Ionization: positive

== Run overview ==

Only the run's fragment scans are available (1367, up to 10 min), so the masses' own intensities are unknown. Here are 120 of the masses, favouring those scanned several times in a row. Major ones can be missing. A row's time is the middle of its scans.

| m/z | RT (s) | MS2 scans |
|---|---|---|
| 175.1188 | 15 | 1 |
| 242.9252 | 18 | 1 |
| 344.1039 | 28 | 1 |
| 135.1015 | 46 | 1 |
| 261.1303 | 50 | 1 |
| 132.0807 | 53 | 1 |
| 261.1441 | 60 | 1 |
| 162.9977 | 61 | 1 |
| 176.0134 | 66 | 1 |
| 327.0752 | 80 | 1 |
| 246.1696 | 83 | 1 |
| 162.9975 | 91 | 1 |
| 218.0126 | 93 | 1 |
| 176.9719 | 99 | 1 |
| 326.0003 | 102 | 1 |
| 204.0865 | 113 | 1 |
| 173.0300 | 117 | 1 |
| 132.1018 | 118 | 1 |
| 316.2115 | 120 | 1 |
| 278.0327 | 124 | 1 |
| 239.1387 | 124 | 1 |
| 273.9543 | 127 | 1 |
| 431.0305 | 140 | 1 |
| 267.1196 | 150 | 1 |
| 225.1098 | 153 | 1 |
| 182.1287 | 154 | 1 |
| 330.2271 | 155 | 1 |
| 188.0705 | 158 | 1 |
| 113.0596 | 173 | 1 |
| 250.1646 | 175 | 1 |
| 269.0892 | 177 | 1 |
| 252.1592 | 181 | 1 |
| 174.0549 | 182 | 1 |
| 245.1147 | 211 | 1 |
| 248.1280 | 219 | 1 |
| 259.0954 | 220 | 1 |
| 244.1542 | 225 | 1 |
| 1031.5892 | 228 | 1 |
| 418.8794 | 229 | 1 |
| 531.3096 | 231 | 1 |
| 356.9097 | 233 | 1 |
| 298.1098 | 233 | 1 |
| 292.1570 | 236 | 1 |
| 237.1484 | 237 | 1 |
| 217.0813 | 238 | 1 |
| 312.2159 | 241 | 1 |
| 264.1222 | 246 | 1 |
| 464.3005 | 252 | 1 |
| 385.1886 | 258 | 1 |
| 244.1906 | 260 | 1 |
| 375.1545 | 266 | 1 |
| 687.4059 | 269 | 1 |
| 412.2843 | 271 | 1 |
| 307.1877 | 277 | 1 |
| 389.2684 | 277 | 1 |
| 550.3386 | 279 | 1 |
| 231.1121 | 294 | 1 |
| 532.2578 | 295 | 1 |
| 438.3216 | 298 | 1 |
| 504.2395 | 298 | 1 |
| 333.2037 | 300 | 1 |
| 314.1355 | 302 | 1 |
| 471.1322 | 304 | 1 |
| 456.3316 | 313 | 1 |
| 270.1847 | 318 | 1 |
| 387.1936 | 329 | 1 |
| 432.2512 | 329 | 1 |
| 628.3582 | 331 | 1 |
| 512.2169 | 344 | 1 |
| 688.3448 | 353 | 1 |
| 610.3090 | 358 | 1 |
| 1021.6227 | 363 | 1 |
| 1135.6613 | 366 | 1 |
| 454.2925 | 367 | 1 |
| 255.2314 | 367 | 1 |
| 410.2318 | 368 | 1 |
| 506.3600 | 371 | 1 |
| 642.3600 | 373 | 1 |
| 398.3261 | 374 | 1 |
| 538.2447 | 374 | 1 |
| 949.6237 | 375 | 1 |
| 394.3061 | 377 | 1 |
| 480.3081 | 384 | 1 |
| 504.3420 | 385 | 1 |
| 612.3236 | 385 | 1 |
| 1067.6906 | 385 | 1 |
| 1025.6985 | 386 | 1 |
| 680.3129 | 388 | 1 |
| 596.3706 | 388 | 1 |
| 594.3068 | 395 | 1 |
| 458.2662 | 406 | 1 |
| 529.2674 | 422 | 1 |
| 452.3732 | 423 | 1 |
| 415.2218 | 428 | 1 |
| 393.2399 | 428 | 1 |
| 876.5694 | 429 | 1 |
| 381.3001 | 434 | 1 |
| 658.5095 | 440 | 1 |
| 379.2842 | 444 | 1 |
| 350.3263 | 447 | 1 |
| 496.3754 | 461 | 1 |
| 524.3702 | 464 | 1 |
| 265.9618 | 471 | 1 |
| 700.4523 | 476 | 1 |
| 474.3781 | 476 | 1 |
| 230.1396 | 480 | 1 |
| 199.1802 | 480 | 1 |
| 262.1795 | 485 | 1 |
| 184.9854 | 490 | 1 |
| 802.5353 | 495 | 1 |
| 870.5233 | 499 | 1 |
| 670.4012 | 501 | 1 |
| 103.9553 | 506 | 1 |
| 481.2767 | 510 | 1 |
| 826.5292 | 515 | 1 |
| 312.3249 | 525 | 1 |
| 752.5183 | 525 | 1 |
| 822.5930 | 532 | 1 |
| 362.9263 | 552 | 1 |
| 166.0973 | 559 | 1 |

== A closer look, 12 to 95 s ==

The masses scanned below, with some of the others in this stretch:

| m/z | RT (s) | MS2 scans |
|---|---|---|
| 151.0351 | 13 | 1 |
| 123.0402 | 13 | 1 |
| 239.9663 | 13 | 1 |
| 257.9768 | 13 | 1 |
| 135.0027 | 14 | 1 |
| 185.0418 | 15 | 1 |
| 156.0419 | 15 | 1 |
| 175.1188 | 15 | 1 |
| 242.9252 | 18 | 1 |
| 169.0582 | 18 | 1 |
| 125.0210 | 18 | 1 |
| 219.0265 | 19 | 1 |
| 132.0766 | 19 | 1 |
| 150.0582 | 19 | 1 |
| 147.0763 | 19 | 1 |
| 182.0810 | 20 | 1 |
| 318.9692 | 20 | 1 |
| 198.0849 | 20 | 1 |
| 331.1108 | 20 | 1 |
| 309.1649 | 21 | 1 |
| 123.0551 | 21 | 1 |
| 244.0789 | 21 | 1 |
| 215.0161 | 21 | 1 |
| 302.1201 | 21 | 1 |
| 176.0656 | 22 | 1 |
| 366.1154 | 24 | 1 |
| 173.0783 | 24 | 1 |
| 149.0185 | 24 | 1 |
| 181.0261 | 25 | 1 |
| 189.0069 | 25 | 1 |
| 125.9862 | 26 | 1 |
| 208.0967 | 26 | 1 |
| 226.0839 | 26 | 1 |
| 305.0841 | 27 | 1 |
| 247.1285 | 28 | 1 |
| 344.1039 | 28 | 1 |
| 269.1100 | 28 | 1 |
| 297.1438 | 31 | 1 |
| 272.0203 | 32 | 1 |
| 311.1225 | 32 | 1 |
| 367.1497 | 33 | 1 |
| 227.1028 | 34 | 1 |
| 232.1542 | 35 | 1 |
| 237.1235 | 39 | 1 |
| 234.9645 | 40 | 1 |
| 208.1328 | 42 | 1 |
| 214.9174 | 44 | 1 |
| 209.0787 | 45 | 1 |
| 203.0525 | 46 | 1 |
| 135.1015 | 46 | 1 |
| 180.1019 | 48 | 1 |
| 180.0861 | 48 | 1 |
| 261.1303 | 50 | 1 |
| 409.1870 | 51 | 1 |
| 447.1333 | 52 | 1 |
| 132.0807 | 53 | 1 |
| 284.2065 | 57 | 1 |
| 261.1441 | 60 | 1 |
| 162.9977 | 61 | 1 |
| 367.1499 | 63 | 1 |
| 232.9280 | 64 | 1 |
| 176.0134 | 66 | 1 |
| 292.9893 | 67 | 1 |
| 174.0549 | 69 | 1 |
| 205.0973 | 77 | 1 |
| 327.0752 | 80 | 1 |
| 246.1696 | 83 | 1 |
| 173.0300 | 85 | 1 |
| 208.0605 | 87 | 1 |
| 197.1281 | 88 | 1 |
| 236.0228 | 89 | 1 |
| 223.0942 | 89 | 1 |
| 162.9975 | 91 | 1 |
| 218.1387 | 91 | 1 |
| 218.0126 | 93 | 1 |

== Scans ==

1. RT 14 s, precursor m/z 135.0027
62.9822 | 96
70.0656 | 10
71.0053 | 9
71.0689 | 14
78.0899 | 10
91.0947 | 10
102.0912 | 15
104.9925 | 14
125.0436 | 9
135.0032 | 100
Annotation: Neutral losses: CH2O to 104.9925.

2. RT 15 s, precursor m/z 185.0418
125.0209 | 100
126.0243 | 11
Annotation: C6H10NaO5+; most likely C6H10O5 as [M+Na]+. No structure assigned.
Fragment ions: 125.0209 C4H6NaO3+
Ranked candidates for C6H10O5 [M+Na]+: Meglutol, CC(O)(CC(=O)O)CC(=O)O: 0.18; (1-acetyloxy-1-hydroxyethyl) acetate, CC(=O)OC(C)(O)OC(C)=O: 0.10; not listed: 0.72

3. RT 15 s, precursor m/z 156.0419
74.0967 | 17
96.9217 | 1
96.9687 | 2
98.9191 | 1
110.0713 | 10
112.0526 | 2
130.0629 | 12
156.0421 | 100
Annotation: Reads as inorganic or metal-containing ion. A better scan would help confirm this.

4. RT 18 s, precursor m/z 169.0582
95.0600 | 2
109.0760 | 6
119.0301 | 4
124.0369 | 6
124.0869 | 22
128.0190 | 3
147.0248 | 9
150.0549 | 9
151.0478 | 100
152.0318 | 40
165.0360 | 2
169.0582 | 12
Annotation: [M+Na]+ of C5H10N2O3, probably Glutamine, NC(=O)CCC(N)C(=O)O. Class: Carboxylic acids and derivatives.
Fragment ions: 124.0369 C4H7NNaO2+; 151.0478 C5H8N2NaO2+; 152.0318 C5H7NNaO3+; 169.0582 C5H10N2NaO3+ precursor
Ranked candidates for C5H10N2O3 [M+Na]+: Glutamine, NC(=O)CCC(N)C(=O)O: 0.82; not listed: 0.18

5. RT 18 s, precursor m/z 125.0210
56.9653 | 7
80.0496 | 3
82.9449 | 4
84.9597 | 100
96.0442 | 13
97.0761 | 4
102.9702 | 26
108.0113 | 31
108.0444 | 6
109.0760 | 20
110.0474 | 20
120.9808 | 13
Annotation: Tentative composition C4H6NaO3+. Possibly formed in the source. Some main peaks are unassigned, so the spectrum may be mixed.

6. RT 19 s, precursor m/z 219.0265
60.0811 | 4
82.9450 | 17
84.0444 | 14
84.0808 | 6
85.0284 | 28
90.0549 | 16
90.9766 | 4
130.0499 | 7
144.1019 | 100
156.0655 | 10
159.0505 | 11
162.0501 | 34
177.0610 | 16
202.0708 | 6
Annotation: Tentative composition C6H12KO6+. This ion alone may not settle the call. Some main peaks are unassigned, so the spectrum may be mixed.

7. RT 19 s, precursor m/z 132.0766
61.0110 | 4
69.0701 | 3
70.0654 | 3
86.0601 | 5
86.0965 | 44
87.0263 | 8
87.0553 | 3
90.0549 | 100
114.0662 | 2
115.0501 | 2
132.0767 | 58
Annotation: [M+H]+ of C4H9N3O2, probably Creatine, CN(CC(=O)O)C(=N)N. Class: Carboxylic acids and derivatives.
Fragment ions: 90.0549 C3H8NO2+; 132.0767 C4H10N3O2+ precursor
Ranked candidates for C4H9N3O2 [M+H]+: Creatine, CN(CC(=O)O)C(=N)N: 0.89; not listed: 0.11

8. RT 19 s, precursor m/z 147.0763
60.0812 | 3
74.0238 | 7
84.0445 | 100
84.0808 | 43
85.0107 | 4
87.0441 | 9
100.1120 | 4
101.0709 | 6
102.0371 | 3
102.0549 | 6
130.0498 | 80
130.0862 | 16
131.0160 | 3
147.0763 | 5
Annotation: Elutes with scan 4, and together they fit one molecule, C5H10N2O3, as [M+Na]+ there and [M+H]+ here. [M+H]+ of C5H10N2O3, probably Glutamine, NC(=O)CCC(N)C(=O)O. Class: Carboxylic acids and derivatives.
Fragment ions: 74.0238 C2H4NO2+; 84.0445 C4H6NO+; 87.0441 C4H7O2+; 101.0709 C4H9N2O+; 102.0549 C4H8NO2+; 130.0498 C5H8NO3+; 147.0763 C5H11N2O3+ precursor
Ranked candidates for C5H10N2O3 [M+H]+: Glutamine, NC(=O)CCC(N)C(=O)O: 0.89; not listed: 0.11

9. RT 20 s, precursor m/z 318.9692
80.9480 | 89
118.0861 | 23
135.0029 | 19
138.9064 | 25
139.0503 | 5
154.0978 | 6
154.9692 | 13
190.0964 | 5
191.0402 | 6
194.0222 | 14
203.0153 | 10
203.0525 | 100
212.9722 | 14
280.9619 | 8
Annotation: Neutral losses: C6H12O6 to 138.9064. Small ions: 118.0861 C5H12NO2+.

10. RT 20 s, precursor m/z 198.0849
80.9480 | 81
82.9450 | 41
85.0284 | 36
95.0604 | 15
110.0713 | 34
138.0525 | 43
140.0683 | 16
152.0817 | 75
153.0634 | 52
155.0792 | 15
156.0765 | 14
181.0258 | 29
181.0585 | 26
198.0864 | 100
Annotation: Neutral losses: NH3 to 181.0585, HNCO to 155.0792, CH3NO to 153.0634. Small ions: 156.0765 C6H10N3O2+, 85.0284 C4H5O2+.

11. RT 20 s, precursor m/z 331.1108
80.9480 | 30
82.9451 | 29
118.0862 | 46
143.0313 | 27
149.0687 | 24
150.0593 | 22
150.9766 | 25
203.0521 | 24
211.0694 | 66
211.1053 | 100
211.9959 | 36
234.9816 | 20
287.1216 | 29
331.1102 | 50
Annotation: C11H20N2NaO8+; most likely C11H20N2O8 as [M+Na]+. No structure assigned. Class: Carboxylic acids and derivatives.
Fragment ions: 118.0862 C5H12NO2+; 143.0313 C4H8NaO4+; 149.0687 C6H10N2NaO+; 203.0521 C6H12NaO6+; 211.0694 C7H12N2NaO4+; 211.1053 C8H16N2NaO3+; 287.1216 C10H20N2NaO6+; 331.1102 C11H20N2NaO8+ precursor
Ranked candidates for C11H20N2O8 [M+Na]+: NC(=O)CCC(NC(C=O)C(O)C(O)C(O)CO)C(=O)O (in silico): 0.14; NC(CCC(=O)NC(C=O)C(O)C(O)C(O)CO)C(=O)O: 0.04; not listed: 0.82

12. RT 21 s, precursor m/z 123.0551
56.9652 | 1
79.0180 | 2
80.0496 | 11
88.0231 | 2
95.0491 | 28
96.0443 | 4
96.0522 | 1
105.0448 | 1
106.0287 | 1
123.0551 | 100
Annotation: Ion formula C6H7N2O+; adduct and structure open.

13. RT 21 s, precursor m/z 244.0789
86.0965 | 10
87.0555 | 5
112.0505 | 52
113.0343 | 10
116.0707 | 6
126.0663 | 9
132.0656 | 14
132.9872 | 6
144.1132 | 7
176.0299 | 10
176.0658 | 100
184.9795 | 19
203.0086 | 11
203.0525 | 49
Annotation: Ion formula C8H15NNaO6+; adduct and structure open. A better scan would help confirm this.

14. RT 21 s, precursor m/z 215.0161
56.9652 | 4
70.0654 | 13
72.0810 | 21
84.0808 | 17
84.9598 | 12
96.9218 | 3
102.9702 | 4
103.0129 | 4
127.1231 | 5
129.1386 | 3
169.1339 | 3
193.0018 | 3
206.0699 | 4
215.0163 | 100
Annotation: No annotation.

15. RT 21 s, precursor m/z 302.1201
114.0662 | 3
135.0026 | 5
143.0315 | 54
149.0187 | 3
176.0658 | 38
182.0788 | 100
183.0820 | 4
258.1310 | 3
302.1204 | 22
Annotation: [M+Na]+ of C11H21NO7, probably CC(C)C(NC(C=O)C(O)C(O)C(O)CO)C(=O)O. A better scan would help confirm this.
Fragment ions: 143.0315 C4H8NaO4+; 182.0788 C7H13NNaO3+; 302.1204 C11H21NNaO7+ precursor
Ranked candidates for C11H21NO7 [M+Na]+: CC(C)C(NC(C=O)C(O)C(O)C(O)CO)C(=O)O: 0.74; not listed: 0.26

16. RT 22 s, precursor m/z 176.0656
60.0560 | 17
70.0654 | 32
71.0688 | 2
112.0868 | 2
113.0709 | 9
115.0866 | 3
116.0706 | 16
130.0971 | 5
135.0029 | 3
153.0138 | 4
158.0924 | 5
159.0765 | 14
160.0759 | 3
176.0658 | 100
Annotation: Small ions: 113.0709 C5H9N2O+.

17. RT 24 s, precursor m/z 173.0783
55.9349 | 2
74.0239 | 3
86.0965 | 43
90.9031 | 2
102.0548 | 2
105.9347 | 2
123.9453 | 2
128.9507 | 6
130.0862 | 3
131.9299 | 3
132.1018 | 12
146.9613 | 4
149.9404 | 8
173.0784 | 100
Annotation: Reads as inorganic or metal-containing ion. A better scan would help confirm this.

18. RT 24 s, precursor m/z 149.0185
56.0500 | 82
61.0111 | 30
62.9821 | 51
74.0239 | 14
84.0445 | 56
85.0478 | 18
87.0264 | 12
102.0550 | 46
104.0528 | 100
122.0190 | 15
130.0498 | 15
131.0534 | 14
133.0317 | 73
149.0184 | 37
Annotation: Small ions: 74.0239 C2H4NO2+.

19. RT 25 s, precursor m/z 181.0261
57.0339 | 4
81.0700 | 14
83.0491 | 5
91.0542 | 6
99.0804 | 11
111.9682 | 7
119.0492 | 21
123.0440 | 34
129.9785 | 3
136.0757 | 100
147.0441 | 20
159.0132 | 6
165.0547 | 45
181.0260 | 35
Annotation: Tentative composition C7H10KO3+. This ion alone may not settle the call. Some main peaks are unassigned, so the spectrum may be mixed.

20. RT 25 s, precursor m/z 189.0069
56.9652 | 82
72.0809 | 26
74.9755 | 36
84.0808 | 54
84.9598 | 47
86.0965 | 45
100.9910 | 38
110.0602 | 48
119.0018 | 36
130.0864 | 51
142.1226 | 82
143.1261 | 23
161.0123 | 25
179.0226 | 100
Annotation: Likely calcium adduct ion: CaC5H9O5+.

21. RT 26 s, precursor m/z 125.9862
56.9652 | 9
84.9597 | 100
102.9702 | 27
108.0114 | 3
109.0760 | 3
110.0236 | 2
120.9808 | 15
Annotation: Likely calcium adduct ion: CaC3H4NO2+.

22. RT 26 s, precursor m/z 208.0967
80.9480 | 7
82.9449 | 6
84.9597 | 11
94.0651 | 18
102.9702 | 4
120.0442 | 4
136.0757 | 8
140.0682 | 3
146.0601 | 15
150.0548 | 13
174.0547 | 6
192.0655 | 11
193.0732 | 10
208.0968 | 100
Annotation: Ion formula C11H14NO3+; adduct and structure open.
Fragment ions: 94.0651 C6H8N+; 120.0442 C7H6NO+; 136.0757 C8H10NO+; 146.0601 C9H8NO+; 150.0548 C8H8NO2+; 174.0547 C10H8NO2+; 192.0655 C10H10NO3+; 193.0732 C10H11NO3+•; 208.0968 C11H14NO3+ precursor

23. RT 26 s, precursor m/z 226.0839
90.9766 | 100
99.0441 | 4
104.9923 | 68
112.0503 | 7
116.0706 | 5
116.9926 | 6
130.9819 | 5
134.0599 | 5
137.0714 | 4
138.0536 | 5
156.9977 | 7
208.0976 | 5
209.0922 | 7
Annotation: Small ions: 116.0706 C5H10NO2+, 112.0503 C4H6N3O+.

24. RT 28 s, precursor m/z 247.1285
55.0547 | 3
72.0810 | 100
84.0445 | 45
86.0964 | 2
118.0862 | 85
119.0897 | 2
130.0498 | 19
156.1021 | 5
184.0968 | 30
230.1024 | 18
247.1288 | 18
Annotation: [M+H]+ of C10H18N2O5, probably gamma-glutamylvaline, CC(C)C(NC(=O)CCC(N)C(=O)O)C(=O)O. Class: Carboxylic acids and derivatives.
Fragment ions: 72.0810 C4H10N+ valine immonium; 84.0445 C4H6NO+; 118.0862 C5H12NO2+ (piece *NC(C(=O)O)C(C)C); 130.0498 C5H8NO3+ (piece *C(=O)CCC(N)C(=O)O); 156.1021 C8H14NO2+; 184.0968 C9H14NO3+; 230.1024 C10H16NO5+; 247.1288 C10H19N2O5+ precursor
Ranked candidates for C10H18N2O5 [M+H]+: gamma-glutamylvaline, CC(C)C(NC(=O)CCC(N)C(=O)O)C(=O)O: 0.71; 2-amino-5-[[(1S)-1-carboxybutyl]amino]-5-oxopentanoic acid, CCCC(NC(=O)CCC(N)C(=O)O)C(=O)O: 0.04; not listed: 0.25

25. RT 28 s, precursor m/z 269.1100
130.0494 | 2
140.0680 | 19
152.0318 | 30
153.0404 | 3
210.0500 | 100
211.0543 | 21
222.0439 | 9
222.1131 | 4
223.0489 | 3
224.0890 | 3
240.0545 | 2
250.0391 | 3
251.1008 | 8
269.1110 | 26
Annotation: Appears at about the same time as scan 24, and the two masses fit one molecule, C10H18N2O5, as [M+H]+ there and [M+Na]+ here. The ion is then C10H18N2NaO5+.
Fragment ions: 140.0680 C5H11NNaO2+; 152.0318 C5H7NNaO3+; 251.1008 C10H16N2NaO4+; 269.1110 C10H18N2NaO5+ precursor
Ranked candidates for C10H18N2O5 [M+Na]+: gamma-glutamylvaline, CC(C)C(NC(=O)CCC(N)C(=O)O)C(=O)O: 0.11; 2-amino-5-[[(1S)-1-carboxybutyl]amino]-5-oxopentanoic acid, CCCC(NC(=O)CCC(N)C(=O)O)C(=O)O: 0.04; not listed: 0.85

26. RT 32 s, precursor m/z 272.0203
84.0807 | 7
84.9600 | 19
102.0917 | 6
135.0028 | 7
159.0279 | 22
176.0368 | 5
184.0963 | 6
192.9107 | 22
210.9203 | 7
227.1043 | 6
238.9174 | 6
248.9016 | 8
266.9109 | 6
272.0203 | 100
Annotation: No annotation.

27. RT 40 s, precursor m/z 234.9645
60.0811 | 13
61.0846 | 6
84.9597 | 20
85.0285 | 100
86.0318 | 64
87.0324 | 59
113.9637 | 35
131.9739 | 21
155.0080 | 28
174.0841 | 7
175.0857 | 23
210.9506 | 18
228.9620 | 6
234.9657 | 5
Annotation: Neutral losses: SO3 to 155.0080.

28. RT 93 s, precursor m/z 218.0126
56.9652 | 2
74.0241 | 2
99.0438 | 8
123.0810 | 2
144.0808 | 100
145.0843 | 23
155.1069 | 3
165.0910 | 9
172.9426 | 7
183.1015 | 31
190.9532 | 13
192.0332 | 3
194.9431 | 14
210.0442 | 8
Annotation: Small ions: 99.0438 C5H7O2+.

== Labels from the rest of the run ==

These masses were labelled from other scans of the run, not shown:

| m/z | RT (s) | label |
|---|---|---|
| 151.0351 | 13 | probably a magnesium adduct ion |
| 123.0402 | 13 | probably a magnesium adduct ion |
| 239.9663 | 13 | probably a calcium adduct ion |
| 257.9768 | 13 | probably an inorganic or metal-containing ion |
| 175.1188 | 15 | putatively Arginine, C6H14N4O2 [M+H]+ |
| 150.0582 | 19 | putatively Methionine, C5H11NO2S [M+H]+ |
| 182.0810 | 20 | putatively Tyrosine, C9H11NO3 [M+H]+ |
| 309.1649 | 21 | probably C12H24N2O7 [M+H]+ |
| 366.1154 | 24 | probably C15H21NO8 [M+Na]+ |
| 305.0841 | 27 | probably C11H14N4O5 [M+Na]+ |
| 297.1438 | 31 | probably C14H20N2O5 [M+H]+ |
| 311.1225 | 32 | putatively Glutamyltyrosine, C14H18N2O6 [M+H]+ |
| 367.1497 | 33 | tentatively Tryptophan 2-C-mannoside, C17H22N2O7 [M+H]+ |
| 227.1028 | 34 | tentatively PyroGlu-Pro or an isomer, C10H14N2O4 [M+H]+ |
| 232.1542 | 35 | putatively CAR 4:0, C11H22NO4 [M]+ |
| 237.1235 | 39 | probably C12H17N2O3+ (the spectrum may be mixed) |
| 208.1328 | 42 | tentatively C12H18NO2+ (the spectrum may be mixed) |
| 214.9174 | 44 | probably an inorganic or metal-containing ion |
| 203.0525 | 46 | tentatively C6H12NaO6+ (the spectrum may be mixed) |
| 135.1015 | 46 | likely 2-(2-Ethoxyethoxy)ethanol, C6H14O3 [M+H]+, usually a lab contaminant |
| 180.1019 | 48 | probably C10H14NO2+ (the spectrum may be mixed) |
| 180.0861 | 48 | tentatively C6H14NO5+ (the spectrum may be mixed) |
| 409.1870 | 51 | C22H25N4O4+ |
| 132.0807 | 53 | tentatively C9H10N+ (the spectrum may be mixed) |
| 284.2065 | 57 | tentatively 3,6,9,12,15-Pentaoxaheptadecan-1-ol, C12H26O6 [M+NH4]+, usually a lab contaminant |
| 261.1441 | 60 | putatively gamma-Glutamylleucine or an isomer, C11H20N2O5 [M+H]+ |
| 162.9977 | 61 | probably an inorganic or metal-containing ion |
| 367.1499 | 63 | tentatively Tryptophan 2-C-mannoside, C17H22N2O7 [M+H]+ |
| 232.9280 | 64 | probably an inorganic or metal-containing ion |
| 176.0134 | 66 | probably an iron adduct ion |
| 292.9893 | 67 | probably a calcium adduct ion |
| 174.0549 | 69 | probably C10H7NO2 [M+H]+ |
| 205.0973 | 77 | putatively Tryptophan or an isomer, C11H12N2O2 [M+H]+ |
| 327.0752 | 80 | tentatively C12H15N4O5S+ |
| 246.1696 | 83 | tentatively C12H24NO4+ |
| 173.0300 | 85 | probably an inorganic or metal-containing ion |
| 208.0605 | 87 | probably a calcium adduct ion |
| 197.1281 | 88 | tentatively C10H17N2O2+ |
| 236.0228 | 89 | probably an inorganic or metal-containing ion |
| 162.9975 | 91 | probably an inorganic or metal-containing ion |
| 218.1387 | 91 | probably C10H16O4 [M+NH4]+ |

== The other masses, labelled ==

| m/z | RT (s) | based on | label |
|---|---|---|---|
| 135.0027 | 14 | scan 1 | unknown |
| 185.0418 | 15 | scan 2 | probably C6H10O5 [M+Na]+ |
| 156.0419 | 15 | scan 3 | probably an inorganic or metal-containing ion |
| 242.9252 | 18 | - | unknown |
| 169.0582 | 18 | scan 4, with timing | probably [M+Na]+ of the molecule that gives 147.0763 (likely Glutamine) |
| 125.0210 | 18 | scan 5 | tentatively C4H6NaO3+ (the spectrum may be mixed) |
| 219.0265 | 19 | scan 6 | tentatively C6H12KO6+ (the spectrum may be mixed) |
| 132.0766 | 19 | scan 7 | likely Creatine, C4H9N3O2 [M+H]+ |
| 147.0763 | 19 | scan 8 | likely Glutamine, C5H10N2O3 [M+H]+ |
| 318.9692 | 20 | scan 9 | unknown |
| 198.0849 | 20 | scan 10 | unknown |
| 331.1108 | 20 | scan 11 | probably C11H20N2O8 [M+Na]+ |
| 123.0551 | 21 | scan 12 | probably C6H7N2O+ |
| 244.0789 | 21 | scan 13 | probably C8H15NNaO6+ |
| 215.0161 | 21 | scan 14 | unknown |
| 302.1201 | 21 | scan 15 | likely CC(C)C(NC(C=O)C(O)C(O)C(O)CO)C(=O)O, C11H21NO7 [M+Na]+ |
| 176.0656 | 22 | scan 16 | unknown |
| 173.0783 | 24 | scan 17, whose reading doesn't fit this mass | unknown |
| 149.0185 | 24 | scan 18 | unknown |
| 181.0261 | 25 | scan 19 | tentatively C7H10KO3+ (the spectrum may be mixed) |
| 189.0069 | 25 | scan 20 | probably a calcium adduct ion |
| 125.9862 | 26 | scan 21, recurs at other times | probably a calcium adduct ion (perhaps background, or a peak's tail) |
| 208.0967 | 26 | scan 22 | C11H14NO3+ |
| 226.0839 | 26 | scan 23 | unknown |
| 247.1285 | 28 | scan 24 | likely gamma-glutamylvaline, C10H18N2O5 [M+H]+ |
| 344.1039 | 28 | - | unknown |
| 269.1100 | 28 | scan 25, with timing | probably [M+Na]+ of the molecule that gives 247.1285 (likely gamma-glutamylvaline) |
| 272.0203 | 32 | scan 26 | unknown |
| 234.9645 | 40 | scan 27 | unknown |
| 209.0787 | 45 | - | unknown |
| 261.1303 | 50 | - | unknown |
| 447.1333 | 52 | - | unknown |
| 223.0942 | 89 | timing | probably [M+Na]+ of the molecule that gives 218.1387 (C10H16O4) |
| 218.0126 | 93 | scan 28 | unknown |

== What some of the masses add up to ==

- At 19 s, 2 masses probably come from one molecule, likely Glutamine (C5H10N2O3): 147.0763 [M+H]+ and 169.0582 [M+Na]+.
- At 28 s, 2 masses probably come from one molecule, likely gamma-glutamylvaline (C10H18N2O5): 247.1285 [M+H]+ and 269.1100 [M+Na]+.
- At 91 s, 2 masses probably come from one molecule, C10H16O4: 218.1387 [M+NH4]+ and 223.0942 [M+Na]+.